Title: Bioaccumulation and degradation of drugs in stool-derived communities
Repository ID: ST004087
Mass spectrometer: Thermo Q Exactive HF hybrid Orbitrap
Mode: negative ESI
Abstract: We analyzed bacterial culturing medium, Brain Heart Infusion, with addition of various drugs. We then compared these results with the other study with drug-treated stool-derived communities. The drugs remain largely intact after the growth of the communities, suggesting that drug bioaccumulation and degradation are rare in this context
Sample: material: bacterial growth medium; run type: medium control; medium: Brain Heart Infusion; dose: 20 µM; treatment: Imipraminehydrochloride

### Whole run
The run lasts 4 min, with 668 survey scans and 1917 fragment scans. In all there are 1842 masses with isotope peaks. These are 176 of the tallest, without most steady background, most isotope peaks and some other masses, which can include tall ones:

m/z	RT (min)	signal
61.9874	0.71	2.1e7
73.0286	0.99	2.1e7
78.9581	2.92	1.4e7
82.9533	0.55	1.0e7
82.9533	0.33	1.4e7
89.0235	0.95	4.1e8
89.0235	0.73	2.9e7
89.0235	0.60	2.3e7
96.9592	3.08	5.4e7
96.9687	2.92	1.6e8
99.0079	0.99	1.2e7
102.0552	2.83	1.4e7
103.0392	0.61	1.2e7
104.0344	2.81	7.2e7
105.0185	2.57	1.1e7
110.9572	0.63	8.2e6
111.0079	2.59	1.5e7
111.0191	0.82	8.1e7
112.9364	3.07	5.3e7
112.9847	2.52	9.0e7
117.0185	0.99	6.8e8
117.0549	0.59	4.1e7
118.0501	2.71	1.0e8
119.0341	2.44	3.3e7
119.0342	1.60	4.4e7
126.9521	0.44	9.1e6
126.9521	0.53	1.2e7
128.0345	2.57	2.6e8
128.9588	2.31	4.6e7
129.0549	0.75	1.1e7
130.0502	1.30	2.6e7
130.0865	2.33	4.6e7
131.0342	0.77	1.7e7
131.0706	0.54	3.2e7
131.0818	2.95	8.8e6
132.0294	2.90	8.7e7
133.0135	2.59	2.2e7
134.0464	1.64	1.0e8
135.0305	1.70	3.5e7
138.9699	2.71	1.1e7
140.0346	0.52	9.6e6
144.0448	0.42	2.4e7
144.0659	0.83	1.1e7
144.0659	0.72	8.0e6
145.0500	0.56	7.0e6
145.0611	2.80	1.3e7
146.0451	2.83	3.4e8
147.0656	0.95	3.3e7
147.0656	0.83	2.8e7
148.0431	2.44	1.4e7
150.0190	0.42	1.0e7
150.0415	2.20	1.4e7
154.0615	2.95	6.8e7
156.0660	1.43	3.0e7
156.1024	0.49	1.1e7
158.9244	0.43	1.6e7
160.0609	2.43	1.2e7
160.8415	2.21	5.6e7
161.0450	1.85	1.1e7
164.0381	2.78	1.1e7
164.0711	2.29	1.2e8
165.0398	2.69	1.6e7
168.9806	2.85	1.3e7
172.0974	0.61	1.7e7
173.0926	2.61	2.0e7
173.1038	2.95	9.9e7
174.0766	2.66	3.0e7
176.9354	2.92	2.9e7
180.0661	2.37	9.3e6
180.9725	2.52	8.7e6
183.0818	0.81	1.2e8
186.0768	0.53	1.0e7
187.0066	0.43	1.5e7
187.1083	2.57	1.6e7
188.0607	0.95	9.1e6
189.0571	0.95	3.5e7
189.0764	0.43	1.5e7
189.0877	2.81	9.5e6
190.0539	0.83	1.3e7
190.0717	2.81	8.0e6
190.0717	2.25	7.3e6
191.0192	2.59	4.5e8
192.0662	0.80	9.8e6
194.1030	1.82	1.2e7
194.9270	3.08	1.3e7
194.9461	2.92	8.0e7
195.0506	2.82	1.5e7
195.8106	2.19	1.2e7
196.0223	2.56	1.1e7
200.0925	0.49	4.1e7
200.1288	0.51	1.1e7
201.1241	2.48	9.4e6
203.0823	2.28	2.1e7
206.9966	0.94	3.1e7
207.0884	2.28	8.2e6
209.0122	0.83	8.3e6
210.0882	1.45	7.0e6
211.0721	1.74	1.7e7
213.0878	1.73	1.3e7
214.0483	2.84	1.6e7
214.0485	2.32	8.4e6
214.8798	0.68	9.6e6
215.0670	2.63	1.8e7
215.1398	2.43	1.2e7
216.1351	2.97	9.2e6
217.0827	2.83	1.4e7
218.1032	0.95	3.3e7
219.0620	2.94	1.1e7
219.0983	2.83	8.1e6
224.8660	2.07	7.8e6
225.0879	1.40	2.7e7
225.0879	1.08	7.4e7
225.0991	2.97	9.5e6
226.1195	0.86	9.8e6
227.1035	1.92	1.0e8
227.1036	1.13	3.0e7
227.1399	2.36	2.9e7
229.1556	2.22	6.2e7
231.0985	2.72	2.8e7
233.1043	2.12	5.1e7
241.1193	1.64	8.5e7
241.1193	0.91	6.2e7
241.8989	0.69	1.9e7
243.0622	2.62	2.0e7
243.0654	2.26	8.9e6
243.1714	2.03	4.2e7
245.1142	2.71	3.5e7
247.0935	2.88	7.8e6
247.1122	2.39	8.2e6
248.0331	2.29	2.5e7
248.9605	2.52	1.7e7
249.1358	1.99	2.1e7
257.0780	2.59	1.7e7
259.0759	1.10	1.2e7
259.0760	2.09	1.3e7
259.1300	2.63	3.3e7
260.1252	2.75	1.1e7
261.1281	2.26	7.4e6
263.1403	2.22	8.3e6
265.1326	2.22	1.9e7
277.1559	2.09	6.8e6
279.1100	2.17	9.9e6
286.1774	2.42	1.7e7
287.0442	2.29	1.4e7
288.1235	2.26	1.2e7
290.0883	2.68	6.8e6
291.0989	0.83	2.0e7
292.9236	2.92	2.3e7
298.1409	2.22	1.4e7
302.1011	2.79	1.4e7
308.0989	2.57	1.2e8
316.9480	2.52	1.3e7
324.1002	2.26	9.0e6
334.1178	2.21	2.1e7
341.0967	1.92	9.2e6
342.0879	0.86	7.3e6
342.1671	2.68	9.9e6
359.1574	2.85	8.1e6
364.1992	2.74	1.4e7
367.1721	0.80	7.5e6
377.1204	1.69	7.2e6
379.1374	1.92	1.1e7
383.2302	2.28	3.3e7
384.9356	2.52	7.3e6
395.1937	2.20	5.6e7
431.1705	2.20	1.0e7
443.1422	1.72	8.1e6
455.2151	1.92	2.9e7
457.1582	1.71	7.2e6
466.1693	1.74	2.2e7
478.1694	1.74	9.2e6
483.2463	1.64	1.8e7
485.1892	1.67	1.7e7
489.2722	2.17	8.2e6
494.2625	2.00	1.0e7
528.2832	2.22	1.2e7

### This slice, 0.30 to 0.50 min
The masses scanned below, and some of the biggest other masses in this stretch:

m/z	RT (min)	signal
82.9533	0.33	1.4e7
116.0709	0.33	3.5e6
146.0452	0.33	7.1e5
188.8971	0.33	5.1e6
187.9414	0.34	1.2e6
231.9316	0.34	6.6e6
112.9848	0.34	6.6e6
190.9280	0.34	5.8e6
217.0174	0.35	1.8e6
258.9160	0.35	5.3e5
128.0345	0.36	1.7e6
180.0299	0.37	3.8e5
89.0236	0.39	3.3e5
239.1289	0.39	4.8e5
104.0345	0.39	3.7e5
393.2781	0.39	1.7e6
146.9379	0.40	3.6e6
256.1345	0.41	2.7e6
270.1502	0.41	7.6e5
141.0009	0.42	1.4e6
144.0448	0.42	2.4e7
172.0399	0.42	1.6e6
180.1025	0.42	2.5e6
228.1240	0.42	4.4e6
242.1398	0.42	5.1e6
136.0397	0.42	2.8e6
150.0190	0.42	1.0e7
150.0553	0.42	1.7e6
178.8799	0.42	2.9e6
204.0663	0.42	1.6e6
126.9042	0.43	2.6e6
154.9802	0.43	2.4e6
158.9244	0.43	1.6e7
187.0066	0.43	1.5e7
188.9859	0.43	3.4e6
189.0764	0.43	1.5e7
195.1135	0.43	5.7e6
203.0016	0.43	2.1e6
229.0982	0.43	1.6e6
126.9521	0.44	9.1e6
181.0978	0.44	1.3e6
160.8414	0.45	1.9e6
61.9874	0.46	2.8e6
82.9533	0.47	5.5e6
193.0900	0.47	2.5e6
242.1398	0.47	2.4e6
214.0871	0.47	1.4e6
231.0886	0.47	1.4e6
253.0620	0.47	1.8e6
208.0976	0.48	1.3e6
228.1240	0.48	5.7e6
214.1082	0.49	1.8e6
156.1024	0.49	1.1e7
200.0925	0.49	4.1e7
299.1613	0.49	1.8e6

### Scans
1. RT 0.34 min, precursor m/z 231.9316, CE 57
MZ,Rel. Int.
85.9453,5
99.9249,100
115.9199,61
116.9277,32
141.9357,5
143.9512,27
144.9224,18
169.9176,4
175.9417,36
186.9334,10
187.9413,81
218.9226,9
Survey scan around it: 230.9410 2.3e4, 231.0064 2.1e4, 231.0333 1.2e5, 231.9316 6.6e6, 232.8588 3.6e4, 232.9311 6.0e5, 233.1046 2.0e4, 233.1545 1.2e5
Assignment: Likely inorganic or metal-containing ion.

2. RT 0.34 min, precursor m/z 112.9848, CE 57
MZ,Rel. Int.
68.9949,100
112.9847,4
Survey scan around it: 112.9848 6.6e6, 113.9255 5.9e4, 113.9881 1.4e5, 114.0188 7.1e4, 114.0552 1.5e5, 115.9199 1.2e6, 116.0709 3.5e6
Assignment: [M-H]- of C2HF3O2, probably Trifluoroacetic acid, O=C(O)C(F)(F)F. Likely class: Carboxylic acids and derivatives. This scan alone may not settle the call.
Peak assignments: m/z 112.9847 precursor; m/z 68.9949 CF3-
Ranked candidates for C2HF3O2 [M-H]-: Trifluoroacetic acid, O=C(O)C(F)(F)F: 78%; other: 22%

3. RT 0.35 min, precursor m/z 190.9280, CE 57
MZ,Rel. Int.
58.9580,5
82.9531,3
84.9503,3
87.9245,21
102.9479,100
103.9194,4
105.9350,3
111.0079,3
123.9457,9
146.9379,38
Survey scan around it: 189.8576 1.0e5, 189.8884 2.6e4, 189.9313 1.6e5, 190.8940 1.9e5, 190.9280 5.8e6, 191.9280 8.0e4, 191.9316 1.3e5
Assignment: Likely inorganic or metal-containing ion.

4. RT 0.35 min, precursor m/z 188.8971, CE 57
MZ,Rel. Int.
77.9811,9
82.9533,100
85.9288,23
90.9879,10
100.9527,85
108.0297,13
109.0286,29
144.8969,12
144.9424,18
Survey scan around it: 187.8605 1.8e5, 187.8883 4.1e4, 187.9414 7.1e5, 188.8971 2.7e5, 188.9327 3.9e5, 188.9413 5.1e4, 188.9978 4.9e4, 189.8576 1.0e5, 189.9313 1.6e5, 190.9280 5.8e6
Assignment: Likely inorganic or metal-containing ion. The spectrum may be mixed.

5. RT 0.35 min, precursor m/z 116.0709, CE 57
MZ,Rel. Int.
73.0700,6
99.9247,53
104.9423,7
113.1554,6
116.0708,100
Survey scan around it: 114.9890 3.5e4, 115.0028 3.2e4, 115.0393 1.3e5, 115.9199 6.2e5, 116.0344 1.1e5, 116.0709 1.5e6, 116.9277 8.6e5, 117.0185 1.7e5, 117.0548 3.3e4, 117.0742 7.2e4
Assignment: Composition C5H10NO2-; not identified further. This scan alone may not settle the call.

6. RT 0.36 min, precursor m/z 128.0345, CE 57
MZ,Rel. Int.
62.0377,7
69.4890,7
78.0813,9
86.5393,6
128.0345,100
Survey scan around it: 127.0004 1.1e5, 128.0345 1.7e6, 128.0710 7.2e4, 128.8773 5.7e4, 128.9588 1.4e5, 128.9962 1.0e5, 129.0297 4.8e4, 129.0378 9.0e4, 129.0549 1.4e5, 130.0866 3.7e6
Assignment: Composition C5H6NO3-; not identified further. This scan alone may not settle the call.

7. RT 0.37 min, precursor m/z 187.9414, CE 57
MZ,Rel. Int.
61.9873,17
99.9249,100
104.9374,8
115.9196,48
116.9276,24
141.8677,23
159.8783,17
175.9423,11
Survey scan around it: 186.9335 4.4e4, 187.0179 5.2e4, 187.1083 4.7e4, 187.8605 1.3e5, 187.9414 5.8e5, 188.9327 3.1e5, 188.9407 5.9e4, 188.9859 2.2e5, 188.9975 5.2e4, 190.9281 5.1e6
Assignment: Likely inorganic or metal-containing ion.

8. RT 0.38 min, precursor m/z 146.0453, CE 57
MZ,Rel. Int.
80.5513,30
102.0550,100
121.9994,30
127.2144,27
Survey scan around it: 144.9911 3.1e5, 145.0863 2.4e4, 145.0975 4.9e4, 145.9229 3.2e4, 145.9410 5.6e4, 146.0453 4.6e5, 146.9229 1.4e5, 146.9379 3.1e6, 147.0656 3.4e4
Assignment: Tentatively glutamic acid, NC(CCC(=O)O)C(=O)O or a related isomer (C5H9NO4, [M-H]-). Likely class: Carboxylic acids and derivatives. This scan alone may not settle the call.
Peak assignments: m/z 102.0550 C4H8NO2-
Ranked candidates for C5H9NO4 [M-H]-: glutamic acid, NC(CCC(=O)O)C(=O)O: 43%; threo-beta-Methylaspartic acid, CC(C(=O)O)C(N)C(=O)O: 3%; other: 54%

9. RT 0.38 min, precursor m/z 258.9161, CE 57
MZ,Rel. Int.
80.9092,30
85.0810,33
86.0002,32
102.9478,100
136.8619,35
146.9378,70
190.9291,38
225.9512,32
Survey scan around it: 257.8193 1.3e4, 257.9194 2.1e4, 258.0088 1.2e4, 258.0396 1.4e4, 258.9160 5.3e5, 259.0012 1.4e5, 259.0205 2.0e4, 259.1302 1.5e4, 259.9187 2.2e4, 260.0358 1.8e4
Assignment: Likely inorganic or metal-containing ion.

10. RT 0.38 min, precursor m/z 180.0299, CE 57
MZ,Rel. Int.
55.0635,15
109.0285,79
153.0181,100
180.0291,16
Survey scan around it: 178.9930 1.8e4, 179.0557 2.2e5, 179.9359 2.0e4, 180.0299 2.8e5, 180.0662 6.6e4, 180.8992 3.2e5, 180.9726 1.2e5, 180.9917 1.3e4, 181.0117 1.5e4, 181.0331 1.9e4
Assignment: Composition C8H6NO4-; not identified further.
Peak assignments: m/z 180.0291 precursor; m/z 153.0181 C7H5O4-; m/z 109.0285 C6H5O2-

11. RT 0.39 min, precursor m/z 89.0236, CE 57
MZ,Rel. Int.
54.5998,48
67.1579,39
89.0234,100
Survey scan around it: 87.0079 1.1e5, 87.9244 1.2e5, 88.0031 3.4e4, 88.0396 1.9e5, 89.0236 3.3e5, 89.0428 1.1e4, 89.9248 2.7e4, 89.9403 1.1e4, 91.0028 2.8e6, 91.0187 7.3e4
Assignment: Composition C3H5O3-; not identified further. This scan alone may not settle the call.

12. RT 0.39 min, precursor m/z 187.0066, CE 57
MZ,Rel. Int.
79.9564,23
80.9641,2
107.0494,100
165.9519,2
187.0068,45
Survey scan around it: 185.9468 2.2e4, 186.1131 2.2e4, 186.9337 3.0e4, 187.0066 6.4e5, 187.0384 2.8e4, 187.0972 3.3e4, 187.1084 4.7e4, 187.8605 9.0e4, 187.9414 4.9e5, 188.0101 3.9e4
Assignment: [M-H]- of C7H8O4S, probably p-Cresol sulfate, Cc1ccc(OS(=O)(=O)O)cc1. Likely class: Organic sulfuric acids and derivatives.
Peak assignments: m/z 187.0068 precursor; m/z 107.0494 C7H7O- from *Oc1ccc(C)cc1
Ranked candidates for C7H8O4S [M-H]-: p-Cresol sulfate, Cc1ccc(OS(=O)(=O)O)cc1: 74%; o-cresol sulfate, Cc1ccccc1OS(=O)(=O)O: 5%; other: 21%

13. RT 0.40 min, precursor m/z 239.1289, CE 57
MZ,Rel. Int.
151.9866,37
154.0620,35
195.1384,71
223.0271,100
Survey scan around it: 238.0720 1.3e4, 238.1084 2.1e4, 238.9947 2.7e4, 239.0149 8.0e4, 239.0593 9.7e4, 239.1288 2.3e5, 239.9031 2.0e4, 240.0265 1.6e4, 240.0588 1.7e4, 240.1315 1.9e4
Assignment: Composition C13H19O4-; not identified further. This scan alone may not settle the call. Much of the strong signal is not assigned to this ion.

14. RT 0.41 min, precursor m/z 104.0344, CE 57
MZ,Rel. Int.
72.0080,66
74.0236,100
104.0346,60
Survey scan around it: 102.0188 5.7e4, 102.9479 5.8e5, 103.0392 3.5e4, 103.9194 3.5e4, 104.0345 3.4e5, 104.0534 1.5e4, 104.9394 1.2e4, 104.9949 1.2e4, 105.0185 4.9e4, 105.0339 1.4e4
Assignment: Tentatively SERINE, NC(CO)C(=O)O (C3H7NO3, [M-H]-). This scan alone may not settle the call.
Peak assignments: m/z 104.0346 precursor; m/z 74.0236 C2H4NO2-; m/z 72.0080 C2H2NO2-
Ranked candidates for C3H7NO3 [M-H]-: SERINE, NC(CO)C(=O)O: 69%; 2,3-dihydroxypropanamide, NC(=O)C(O)CO: 8%; other: 23%

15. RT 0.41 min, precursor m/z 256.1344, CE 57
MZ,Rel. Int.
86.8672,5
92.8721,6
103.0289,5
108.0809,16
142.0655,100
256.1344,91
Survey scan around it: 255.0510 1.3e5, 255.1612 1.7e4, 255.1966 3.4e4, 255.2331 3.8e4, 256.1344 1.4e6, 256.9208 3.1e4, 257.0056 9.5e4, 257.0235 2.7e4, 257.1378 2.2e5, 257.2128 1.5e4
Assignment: Best ion formula, uncertain: C16H18NO2-.
Peak assignments: m/z 256.1344 precursor; m/z 142.0655 C10H8N-; m/z 108.0809 C7H10N-

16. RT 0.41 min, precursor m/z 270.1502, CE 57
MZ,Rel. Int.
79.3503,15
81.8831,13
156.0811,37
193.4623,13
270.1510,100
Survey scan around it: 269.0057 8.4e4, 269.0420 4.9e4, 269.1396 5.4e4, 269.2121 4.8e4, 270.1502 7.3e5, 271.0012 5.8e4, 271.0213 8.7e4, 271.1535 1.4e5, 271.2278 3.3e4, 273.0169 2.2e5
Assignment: Best ion formula, uncertain: C17H20NO2-. This scan alone may not settle the call.

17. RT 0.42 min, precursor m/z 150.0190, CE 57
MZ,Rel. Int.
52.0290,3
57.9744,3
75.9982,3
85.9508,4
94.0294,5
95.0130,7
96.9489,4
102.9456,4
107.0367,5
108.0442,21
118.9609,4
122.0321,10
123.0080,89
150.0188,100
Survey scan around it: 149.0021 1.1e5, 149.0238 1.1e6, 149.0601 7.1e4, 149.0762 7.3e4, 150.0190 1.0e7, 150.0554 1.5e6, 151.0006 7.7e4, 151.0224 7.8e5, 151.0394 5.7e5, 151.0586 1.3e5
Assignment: Composition C7H4NO3-; not identified further. This scan alone may not settle the call.
Peak assignments: m/z 150.0188 precursor; m/z 95.0130 C5H3O2-; m/z 94.0294 C5H4NO-
Ranked candidates for C7H5NO3 [M-H]-: (2,6-dihydroxyphenyl) cyanate, N#COc1c(O)cccc1O: 22%; 1,2-benzoxazole-6,7-diol, Oc1ccc2cnoc2c1O: 6%; 1,2-benzoxazole-4,7-diol, Oc1ccc(O)c2oncc12: 5%; other: 67%

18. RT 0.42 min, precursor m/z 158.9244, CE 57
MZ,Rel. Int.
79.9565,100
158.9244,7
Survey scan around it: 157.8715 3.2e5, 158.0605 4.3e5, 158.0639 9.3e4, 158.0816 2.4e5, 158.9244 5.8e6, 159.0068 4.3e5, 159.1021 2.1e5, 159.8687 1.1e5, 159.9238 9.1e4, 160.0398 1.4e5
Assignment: Tentatively (sulfodisulfanyl)methane, CSSS(=O)(=O)O (CH4O3S3, [M-H]-). This scan alone may not settle the call.
Ranked candidates for CH4O3S3 [M-H]-: (sulfodisulfanyl)methane, CSSS(=O)(=O)O: 69%; other: 31%

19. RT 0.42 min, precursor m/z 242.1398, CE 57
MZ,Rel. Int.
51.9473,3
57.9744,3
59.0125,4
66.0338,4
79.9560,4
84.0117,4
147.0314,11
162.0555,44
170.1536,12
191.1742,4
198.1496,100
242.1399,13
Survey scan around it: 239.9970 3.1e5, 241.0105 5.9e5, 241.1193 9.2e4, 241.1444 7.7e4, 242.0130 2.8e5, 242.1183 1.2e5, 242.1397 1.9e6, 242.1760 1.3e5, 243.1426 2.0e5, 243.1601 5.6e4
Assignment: Best ion formula, uncertain: C12H20NO4-.
Peak assignments: m/z 242.1399 precursor; m/z 198.1496 C11H20NO2-; m/z 170.1536 C10H20NO-; m/z 162.0555 C9H8NO2-; m/z 66.0338 C4H4N-

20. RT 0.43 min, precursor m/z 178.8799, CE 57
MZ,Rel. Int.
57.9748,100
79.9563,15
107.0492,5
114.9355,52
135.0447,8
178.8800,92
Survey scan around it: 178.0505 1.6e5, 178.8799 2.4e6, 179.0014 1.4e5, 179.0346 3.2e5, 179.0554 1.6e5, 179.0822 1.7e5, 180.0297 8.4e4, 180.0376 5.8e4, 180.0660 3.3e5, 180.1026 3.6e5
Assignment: Likely inorganic or metal-containing ion.

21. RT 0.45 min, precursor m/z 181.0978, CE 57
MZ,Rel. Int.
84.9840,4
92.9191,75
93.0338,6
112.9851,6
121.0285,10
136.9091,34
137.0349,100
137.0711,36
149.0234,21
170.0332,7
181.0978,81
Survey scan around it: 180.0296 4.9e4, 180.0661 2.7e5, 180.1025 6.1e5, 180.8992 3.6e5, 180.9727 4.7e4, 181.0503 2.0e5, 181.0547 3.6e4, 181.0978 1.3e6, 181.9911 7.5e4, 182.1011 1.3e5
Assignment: C9H13N2O2-; most likely C9H14N2O2 as [M-H]-. No structure assigned.
Peak assignments: m/z 181.0978 precursor; m/z 137.0711 C7H9N2O-; m/z 137.0349 C6H5N2O2-; m/z 121.0285 C7H5O2-; m/z 93.0338 C6H5O-
Ranked candidates for C9H14N2O2 [M-H]-: 5-pentan-2-yl-1H-pyrimidine-2,4-dione, CCCC(C)c1c[nH]c(=O)[nH]c1=O: 26%; CCC1(CC)C(=O)NC(=O)N=C1C (in silico): 7%; 6-methyl-5-(2-methylpropyl)-1H-pyrimidine-2,4-dione, Cc1[nH]c(=O)[nH]c(=O)c1CC(C)C: 5%; 5,5-diethyl-2-methyl-1H-pyrimidine-4,6-dione, CCC1(CC)C(=O)N=C(C)NC1=O: 3%; other: 59%

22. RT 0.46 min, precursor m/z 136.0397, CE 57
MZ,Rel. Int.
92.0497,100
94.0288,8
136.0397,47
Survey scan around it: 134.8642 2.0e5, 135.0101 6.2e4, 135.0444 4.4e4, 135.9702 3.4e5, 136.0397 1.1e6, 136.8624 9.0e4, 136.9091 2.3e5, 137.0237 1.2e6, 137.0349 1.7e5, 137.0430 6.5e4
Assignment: C7H6NO2-; most likely C7H7NO2 as [M-H]-. No structure assigned.
Peak assignments: m/z 136.0397 precursor; m/z 94.0288 C5H4NO-; m/z 92.0497 C6H6N-

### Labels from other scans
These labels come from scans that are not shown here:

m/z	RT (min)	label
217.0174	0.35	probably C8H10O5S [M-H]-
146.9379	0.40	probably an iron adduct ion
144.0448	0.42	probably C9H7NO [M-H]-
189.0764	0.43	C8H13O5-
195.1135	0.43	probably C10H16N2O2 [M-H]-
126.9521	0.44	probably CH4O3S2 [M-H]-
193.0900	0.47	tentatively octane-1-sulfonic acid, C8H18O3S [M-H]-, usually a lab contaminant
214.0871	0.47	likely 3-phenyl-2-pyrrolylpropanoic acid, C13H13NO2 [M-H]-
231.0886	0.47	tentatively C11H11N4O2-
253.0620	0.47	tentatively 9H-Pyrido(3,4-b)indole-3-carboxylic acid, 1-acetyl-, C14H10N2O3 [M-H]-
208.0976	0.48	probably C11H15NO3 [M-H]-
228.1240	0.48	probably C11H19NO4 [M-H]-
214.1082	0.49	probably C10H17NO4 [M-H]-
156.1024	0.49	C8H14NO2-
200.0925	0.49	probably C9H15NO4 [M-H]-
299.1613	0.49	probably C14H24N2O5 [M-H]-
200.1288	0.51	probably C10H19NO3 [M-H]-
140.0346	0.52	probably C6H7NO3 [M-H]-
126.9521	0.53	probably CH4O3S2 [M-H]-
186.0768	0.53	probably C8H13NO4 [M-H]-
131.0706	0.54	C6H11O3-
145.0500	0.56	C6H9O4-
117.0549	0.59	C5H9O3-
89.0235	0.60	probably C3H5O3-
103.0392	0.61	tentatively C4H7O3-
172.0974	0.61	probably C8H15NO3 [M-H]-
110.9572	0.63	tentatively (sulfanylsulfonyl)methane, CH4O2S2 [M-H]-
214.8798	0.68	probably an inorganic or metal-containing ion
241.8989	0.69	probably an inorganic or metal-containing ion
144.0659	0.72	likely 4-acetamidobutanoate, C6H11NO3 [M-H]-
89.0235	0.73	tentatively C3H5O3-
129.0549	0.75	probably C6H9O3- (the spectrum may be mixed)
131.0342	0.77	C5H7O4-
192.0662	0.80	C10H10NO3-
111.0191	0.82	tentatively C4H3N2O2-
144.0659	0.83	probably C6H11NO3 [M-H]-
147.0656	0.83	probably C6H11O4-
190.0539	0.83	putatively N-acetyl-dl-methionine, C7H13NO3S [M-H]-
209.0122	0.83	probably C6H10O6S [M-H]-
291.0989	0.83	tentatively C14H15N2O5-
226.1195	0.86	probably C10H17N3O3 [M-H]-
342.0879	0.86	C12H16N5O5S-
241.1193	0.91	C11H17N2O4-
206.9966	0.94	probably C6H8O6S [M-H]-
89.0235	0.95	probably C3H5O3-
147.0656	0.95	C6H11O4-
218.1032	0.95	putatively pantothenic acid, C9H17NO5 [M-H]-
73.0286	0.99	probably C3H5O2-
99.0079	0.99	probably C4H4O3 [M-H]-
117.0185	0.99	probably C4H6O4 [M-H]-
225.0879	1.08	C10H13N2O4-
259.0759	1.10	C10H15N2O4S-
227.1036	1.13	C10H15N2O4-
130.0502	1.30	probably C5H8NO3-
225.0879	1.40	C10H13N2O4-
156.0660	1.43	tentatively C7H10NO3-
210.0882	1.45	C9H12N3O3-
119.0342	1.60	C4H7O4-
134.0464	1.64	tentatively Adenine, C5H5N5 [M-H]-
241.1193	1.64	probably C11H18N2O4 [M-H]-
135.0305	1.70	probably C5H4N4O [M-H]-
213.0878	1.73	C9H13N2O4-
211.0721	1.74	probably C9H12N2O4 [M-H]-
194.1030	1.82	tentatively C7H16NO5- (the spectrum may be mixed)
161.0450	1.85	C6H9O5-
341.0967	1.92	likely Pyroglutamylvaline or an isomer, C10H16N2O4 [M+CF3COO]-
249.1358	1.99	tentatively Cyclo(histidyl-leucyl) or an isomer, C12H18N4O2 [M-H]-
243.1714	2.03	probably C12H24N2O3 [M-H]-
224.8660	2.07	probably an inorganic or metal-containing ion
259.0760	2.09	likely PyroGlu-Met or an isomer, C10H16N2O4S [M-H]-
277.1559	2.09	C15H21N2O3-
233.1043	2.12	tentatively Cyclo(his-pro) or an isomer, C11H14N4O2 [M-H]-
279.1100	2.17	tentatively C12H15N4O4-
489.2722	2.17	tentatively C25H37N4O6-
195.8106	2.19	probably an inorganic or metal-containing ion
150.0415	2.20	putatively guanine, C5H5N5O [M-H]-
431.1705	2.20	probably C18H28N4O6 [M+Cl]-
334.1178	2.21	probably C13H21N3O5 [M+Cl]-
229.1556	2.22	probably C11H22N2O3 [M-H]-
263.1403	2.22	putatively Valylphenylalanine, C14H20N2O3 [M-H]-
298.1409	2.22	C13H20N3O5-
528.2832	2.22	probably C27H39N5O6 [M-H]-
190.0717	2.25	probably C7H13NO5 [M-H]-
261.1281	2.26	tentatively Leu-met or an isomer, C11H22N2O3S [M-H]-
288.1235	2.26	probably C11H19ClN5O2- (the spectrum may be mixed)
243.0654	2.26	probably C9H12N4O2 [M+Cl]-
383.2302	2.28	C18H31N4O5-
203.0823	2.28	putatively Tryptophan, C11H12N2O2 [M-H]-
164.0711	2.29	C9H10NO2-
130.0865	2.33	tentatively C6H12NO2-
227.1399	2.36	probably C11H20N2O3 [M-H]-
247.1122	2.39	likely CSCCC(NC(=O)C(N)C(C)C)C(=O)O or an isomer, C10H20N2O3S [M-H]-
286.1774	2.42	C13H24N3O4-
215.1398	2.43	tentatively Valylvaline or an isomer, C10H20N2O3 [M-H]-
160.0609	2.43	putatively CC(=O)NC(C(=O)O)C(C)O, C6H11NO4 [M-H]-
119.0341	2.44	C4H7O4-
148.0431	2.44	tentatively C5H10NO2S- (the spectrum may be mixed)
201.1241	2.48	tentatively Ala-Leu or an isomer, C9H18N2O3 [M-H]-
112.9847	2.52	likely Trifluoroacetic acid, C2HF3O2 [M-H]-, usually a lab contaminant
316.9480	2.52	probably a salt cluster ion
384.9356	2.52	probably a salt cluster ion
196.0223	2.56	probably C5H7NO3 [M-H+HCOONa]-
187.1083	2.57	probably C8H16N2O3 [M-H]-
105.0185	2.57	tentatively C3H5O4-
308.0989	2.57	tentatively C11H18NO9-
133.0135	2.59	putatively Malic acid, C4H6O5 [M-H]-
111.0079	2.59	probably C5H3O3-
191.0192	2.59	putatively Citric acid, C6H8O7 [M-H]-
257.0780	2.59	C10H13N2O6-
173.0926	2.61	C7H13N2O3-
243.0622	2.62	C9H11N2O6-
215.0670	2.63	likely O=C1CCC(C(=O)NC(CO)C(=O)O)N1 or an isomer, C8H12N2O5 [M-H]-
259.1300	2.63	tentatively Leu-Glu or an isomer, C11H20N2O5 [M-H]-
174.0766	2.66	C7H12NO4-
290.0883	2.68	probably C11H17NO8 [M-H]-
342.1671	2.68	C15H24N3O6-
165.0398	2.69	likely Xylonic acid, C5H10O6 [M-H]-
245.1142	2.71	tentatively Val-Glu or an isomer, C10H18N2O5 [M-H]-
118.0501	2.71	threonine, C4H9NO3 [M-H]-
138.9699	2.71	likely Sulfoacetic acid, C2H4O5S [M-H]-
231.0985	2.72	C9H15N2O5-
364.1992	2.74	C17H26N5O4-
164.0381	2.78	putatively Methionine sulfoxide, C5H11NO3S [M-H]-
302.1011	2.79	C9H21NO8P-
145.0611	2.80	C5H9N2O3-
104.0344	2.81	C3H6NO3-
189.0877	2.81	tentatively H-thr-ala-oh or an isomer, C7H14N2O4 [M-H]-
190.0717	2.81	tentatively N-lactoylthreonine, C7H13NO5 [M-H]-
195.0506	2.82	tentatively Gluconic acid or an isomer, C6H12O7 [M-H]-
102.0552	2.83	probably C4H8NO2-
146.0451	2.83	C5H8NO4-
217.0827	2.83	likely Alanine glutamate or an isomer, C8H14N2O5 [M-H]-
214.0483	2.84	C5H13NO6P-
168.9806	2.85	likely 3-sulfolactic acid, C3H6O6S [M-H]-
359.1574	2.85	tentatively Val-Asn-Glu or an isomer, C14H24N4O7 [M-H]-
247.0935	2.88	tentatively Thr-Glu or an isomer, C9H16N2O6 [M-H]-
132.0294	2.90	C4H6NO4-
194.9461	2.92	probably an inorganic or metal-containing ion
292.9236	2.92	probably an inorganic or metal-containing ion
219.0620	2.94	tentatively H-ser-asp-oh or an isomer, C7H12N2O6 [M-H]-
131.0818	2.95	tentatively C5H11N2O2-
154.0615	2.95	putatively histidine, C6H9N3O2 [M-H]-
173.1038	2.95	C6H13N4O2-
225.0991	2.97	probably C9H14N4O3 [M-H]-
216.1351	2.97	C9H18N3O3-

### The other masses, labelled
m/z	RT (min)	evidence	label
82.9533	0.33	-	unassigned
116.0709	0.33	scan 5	probably C5H10NO2-
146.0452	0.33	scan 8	tentatively glutamic acid or an isomer, C5H9NO4 [M-H]-
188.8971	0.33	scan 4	probably an inorganic or metal-containing ion
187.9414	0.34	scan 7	probably an inorganic or metal-containing ion
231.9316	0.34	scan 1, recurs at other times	probably an inorganic or metal-containing ion (perhaps background, or a peak's tail)
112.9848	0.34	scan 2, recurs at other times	likely Trifluoroacetic acid, C2HF3O2 [M-H]-, usually a lab contaminant (perhaps background, or a peak's tail)
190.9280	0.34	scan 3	probably an inorganic or metal-containing ion
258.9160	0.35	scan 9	probably an inorganic or metal-containing ion
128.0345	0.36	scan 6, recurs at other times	probably C5H6NO3- (perhaps background, or a peak's tail)
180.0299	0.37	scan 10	C8H6NO4-
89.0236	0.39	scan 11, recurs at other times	probably C3H5O3- (perhaps background, or a peak's tail)
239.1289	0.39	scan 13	probably C13H19O4- (the spectrum may be mixed)
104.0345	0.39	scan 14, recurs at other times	tentatively SERINE, C3H7NO3 [M-H]- (perhaps background, or a peak's tail)
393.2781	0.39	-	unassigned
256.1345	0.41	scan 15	tentatively C16H18NO2-
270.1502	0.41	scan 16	tentatively C17H20NO2-
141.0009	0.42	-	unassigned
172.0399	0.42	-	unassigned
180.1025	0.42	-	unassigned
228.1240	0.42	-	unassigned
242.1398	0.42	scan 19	tentatively C12H20NO4-
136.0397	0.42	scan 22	probably C7H7NO2 [M-H]-
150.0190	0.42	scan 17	probably C7H4NO3-
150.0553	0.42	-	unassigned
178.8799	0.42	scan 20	probably an inorganic or metal-containing ion
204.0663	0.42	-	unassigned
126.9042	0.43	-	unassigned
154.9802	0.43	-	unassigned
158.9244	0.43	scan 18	tentatively (sulfodisulfanyl)methane, CH4O3S3 [M-H]-
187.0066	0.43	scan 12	likely p-Cresol sulfate, C7H8O4S [M-H]-
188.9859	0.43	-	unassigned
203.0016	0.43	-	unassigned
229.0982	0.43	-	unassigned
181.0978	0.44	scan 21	probably C9H14N2O2 [M-H]-
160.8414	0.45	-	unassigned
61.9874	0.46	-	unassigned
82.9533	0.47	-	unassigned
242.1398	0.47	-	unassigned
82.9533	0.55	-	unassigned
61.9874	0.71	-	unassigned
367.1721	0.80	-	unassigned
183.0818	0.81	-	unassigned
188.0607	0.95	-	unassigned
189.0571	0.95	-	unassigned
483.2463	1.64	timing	probably [2M-H]- of the molecule that gives 241.1193 (C11H18N2O4)
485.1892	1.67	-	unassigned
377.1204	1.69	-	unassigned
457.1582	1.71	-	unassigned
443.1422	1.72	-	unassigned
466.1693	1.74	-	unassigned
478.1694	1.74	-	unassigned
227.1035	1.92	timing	probably [M-H]- of the molecule that gives 341.0967 (likely Pyroglutamylvaline or an isomer)
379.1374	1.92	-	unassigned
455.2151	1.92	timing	probably [2M-H]- of the molecule that gives 341.0967 (likely Pyroglutamylvaline or an isomer)
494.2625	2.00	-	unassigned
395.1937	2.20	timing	probably [M-H]- of the molecule that gives 431.1705 (C18H28N4O6)
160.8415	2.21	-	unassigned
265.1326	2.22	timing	probably [M+Cl]- of the molecule that gives 229.1556 (C11H22N2O3)
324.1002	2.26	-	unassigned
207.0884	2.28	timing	probably [M-H]- of the molecule that gives 243.0654 (C9H12N4O2)
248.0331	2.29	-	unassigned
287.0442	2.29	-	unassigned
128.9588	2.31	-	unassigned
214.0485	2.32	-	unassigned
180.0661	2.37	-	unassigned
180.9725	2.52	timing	probably [M-H+HCOONa]- of the molecule that gives 112.9847 (likely Trifluoroacetic acid), usually a lab contaminant
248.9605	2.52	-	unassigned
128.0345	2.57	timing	probably [M-H]- of the molecule that gives 196.0223 (C5H7NO3)
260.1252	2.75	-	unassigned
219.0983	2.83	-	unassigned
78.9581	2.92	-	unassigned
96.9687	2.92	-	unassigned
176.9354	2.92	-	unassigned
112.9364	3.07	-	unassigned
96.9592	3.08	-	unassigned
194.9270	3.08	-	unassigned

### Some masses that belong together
- At 1.64 min, 2 masses probably come from one molecule, C11H18N2O4: 241.1193 [M-H]- and 483.2463 [2M-H]-.
- At 1.92 min, 3 masses probably come from one molecule, likely Pyroglutamylvaline or an isomer (C10H16N2O4): 341.0967 [M+CF3COO]-, 227.1035 [M-H]- and 455.2151 [2M-H]-.
- At 2.20 min, 2 masses probably come from one molecule, C18H28N4O6: 431.1705 [M+Cl]- and 395.1937 [M-H]-.
- At 2.22 min, 2 masses probably come from one molecule, C11H22N2O3: 229.1556 [M-H]- and 265.1326 [M+Cl]-.
- At 2.26 min, 2 masses probably come from one molecule, C9H12N4O2: 243.0654 [M+Cl]- and 207.0884 [M-H]-.
- At 2.52 min, 2 masses probably come from one molecule, likely Trifluoroacetic acid (C2HF3O2), usually a lab contaminant: 112.9847 [M-H]- and 180.9725 [M-H+HCOONa]-.
- At 2.56 min, 2 masses probably come from one molecule, C5H7NO3: 196.0223 [M-H+HCOONa]- and 128.0345 [M-H]-.